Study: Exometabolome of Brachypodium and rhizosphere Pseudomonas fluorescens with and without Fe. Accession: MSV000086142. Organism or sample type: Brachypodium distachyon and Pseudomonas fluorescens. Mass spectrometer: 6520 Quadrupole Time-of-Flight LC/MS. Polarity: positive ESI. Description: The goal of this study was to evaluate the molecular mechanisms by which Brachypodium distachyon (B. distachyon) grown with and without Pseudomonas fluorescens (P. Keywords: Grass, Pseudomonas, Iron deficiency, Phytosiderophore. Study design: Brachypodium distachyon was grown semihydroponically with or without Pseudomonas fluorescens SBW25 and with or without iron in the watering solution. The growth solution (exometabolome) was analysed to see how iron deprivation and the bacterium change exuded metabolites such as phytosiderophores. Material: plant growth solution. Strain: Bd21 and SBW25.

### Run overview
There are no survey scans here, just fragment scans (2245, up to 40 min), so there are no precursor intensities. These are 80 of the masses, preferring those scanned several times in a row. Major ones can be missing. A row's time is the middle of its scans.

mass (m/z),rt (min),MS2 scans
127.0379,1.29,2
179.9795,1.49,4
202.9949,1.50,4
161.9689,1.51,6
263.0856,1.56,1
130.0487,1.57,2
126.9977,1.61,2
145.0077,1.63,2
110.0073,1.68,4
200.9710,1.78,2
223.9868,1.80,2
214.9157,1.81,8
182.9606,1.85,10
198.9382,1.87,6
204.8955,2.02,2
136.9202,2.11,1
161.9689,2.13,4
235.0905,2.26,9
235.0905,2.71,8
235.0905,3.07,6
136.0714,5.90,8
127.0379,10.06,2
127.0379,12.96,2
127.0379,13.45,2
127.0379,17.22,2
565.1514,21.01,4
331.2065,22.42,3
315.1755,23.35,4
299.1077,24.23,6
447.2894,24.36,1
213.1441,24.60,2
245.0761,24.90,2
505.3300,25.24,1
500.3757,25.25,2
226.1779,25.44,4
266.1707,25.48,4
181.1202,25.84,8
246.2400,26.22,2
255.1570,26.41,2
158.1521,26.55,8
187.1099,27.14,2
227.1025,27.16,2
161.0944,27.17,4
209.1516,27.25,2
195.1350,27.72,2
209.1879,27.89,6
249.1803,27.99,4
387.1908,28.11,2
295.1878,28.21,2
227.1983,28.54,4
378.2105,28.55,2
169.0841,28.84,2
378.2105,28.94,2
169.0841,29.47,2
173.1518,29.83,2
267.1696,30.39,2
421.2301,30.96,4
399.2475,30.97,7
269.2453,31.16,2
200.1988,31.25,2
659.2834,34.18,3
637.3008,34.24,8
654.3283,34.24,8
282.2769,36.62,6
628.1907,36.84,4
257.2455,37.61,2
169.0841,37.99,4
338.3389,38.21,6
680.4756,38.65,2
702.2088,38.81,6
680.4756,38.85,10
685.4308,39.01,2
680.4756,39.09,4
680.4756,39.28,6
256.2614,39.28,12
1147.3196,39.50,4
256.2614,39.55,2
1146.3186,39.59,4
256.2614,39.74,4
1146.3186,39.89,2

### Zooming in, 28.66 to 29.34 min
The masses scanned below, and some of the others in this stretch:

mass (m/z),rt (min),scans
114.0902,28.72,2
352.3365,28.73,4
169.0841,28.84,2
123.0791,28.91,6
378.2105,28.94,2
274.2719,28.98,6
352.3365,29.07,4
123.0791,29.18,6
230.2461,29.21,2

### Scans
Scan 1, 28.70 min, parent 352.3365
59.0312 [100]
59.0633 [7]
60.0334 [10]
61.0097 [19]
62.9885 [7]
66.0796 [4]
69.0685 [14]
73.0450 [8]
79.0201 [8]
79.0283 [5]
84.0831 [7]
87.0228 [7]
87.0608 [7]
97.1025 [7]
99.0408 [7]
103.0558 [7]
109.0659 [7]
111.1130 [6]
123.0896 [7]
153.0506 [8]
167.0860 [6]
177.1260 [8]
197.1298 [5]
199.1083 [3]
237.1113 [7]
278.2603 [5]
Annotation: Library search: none. No confident formula. Small ions: 79.0283 C4H3N2+, 69.0685 C5H9+.

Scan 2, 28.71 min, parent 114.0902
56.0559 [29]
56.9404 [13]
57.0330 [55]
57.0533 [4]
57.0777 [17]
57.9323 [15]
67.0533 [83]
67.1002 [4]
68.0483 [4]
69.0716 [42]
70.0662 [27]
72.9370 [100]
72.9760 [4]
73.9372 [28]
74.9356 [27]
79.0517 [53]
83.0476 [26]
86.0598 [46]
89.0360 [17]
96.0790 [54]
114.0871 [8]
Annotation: Composition C6H12NO+; not identified further.

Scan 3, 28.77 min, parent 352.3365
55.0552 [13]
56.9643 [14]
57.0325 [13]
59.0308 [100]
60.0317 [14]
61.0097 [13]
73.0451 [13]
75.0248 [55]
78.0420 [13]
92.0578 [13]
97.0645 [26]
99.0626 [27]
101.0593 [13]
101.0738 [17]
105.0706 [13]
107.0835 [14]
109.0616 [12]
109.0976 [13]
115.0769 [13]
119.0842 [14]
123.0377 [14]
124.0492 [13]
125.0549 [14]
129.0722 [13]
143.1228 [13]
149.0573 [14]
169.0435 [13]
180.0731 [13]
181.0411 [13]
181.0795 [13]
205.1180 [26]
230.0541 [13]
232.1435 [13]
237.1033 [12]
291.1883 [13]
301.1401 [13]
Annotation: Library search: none. No confident formula. Small ions: 124.0492 C5H6N3O+, 119.0842 C9H11+, 101.0593 C5H9O2+, 97.0645 C6H9O+, 57.0325 C3H5O+.

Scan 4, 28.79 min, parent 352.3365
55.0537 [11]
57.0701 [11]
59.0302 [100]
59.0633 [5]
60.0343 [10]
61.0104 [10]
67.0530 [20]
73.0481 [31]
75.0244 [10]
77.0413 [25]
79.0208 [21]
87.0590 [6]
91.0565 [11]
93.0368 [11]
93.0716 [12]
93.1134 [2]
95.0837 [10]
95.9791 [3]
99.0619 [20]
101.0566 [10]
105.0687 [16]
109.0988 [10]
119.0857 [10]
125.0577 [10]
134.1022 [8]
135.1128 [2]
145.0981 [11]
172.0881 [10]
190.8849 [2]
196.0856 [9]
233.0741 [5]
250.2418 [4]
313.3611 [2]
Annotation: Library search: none. No confident formula. Small ions: 105.0687 C8H9+, 67.0530 C5H7+, 57.0701 C4H9+, 55.0537 C4H7+.

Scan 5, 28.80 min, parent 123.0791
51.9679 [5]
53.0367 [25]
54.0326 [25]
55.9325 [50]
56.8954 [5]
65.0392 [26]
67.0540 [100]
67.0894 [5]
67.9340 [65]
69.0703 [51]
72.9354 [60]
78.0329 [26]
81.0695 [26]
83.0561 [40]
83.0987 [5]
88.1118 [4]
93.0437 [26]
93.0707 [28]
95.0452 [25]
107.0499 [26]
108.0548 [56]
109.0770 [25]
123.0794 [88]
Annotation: Composition C8H11O+; not identified further. A better scan would help confirm this. Much of the strong signal is not assigned to this ion.

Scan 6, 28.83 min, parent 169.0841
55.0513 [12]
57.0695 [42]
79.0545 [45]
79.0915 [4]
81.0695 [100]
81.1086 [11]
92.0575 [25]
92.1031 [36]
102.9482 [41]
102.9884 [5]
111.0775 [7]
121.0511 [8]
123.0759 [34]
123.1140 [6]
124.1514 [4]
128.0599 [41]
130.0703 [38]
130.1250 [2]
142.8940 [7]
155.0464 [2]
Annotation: Tentative composition C9H13O3+.

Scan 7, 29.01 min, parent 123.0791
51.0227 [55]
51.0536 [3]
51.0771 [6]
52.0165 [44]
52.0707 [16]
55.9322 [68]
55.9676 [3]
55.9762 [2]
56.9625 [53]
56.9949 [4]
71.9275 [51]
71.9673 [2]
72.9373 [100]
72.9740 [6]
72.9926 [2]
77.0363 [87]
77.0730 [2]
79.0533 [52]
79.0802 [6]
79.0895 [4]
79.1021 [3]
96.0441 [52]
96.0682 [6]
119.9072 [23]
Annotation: C8H11O+; most likely C8H10O as [M+H]+. No structure assigned. Much of the strong signal is not assigned to this ion.

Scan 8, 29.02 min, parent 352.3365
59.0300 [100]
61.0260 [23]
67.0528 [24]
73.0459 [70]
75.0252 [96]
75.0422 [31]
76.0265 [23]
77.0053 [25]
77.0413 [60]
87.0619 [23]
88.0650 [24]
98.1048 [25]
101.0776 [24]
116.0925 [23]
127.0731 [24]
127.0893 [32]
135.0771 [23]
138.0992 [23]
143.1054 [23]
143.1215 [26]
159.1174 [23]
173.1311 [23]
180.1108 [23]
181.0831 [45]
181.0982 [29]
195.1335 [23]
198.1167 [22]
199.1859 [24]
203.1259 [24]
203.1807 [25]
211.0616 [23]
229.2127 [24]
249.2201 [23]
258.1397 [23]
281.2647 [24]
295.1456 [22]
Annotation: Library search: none. No confident formula.

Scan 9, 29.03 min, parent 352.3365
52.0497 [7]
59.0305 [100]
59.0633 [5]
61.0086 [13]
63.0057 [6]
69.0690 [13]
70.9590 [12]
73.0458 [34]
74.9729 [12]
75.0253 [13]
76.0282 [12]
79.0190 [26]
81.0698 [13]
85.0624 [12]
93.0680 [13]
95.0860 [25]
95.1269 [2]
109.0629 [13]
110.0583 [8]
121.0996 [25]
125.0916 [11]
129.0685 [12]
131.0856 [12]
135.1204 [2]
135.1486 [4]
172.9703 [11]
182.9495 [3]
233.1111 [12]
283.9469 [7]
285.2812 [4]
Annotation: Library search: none. No confident formula. Small ions: 129.0685 C10H9+, 121.0996 C9H13+, 81.0698 C6H9+, 69.0690 C5H9+.

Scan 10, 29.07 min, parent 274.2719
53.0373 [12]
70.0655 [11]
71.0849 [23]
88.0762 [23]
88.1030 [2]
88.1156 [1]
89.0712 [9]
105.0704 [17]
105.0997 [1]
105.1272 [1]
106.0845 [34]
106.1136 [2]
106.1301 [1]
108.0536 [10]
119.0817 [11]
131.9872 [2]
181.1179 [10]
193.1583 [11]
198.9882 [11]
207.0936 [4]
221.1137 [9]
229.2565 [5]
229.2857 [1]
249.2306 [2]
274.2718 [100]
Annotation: Composition C16H36NO2+; not identified further.

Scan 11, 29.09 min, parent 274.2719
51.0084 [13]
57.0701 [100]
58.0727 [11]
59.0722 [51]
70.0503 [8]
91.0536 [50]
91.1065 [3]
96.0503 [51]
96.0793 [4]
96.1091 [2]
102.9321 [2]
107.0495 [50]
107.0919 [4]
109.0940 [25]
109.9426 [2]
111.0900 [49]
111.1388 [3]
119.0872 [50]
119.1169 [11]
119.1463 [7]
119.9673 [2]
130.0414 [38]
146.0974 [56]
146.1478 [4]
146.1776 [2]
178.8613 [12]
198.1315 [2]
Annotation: Tentative composition C16H36NO2+.

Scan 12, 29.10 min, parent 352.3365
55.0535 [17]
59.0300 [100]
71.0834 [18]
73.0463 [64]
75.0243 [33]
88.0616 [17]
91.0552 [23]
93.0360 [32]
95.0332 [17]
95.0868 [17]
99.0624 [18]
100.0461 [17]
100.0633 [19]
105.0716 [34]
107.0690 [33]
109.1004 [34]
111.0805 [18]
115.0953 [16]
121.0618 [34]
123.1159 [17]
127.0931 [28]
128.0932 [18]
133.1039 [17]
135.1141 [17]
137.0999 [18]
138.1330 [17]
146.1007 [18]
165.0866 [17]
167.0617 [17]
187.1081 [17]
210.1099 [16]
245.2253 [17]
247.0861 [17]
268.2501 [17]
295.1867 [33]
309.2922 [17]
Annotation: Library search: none. No confident formula. Small ions: 123.1159 C9H15+, 111.0805 C7H11O+, 109.1004 C8H13+, 107.0690 C4H11O3+, 55.0535 C4H7+.

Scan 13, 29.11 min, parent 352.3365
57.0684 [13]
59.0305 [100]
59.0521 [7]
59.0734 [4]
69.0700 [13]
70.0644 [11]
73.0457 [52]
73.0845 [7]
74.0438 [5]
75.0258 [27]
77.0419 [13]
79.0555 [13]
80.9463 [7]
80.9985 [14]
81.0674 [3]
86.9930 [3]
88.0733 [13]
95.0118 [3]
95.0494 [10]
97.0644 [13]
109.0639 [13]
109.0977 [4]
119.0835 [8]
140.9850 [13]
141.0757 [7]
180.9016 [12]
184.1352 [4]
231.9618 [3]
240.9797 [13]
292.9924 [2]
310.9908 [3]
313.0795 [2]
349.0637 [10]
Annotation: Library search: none. No confident formula. Small ions: 97.0644 C6H9O+, 95.0494 C6H7O+, 70.0644 C4H8N+, 69.0700 C5H9+, 57.0684 C4H9+.

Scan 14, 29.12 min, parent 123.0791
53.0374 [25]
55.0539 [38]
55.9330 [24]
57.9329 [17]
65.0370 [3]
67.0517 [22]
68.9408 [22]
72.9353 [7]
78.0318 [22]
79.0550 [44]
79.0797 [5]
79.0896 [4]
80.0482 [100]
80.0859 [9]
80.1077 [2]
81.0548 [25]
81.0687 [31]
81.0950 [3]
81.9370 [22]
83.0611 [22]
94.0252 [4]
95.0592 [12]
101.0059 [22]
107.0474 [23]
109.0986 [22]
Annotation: Tentative composition C8H11O+. Much of the strong signal is not assigned to this ion.

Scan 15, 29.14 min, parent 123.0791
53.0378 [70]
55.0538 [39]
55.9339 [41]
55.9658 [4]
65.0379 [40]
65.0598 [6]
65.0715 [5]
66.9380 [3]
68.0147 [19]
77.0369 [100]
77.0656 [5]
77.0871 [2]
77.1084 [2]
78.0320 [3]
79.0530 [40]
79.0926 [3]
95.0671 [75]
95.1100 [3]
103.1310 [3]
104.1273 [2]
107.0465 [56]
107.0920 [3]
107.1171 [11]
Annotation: Composition C8H11O+; not identified further. A better scan would help confirm this.
Fragment ions:
53.0378 C4H5+ (C4H6O lost)
55.0538 C4H7+ (C4H4O lost)
65.0379 C5H5+ (C3H6O lost)
77.0369 C6H5+ (C2H6O lost)
79.0530 C6H7+ (C2H4O lost)

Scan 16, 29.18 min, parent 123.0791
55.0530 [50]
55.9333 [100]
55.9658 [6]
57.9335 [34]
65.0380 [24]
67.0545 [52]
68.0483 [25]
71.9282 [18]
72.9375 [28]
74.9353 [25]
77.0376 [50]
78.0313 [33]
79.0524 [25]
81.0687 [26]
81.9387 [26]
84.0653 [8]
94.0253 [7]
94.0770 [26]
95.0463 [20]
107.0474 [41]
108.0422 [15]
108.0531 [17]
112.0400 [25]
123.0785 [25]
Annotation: C8H11O+; most likely C8H10O as [M+H]+. No structure assigned. Much of the strong signal is not assigned to this ion.

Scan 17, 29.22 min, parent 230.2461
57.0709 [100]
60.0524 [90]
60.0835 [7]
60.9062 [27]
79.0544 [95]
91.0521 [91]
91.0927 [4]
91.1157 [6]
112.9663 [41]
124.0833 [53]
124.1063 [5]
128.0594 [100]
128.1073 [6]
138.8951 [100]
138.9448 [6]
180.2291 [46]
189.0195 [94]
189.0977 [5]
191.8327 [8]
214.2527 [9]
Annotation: Tentative composition C14H32NO+. Much of the strong signal is not assigned to this ion.

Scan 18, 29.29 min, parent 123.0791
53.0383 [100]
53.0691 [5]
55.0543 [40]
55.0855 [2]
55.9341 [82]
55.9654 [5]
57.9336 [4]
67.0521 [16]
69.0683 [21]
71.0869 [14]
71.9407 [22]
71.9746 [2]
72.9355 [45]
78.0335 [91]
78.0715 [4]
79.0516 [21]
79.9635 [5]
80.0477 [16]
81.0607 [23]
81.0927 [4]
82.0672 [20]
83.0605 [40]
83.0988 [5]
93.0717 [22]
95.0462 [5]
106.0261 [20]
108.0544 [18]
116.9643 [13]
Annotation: Tentative composition C8H11O+. Much of the strong signal is not assigned to this ion.

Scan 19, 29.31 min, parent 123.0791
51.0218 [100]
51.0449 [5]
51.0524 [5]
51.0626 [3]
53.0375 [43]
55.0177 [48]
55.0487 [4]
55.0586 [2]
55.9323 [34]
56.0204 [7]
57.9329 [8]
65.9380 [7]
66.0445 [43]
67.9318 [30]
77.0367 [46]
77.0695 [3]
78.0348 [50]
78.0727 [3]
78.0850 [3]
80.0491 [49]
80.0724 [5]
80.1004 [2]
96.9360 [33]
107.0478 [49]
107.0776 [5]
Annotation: C8H11O+; most likely C8H10O as [M+H]+. No structure assigned. Much of the strong signal is not assigned to this ion.

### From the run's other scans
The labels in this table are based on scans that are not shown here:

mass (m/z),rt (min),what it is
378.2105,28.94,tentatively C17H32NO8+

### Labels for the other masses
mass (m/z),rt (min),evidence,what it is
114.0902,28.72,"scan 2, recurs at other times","probably C6H12NO+ (perhaps background, or a peak's tail)"
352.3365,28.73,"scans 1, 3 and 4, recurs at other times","unknown (perhaps background, or a peak's tail)"
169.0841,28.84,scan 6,tentatively C9H13O3+
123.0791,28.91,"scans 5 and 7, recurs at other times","probably C8H10O [M+H]+ (the spectrum may be mixed) (perhaps background, or a peak's tail)"
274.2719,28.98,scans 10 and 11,probably C16H36NO2+
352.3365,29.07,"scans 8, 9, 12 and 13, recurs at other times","unknown (perhaps background, or a peak's tail)"
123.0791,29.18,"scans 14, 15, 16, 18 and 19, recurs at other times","probably C8H10O [M+H]+ (the spectrum may be mixed) (perhaps background, or a peak's tail)"
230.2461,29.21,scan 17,tentatively C14H32NO+ (the spectrum may be mixed)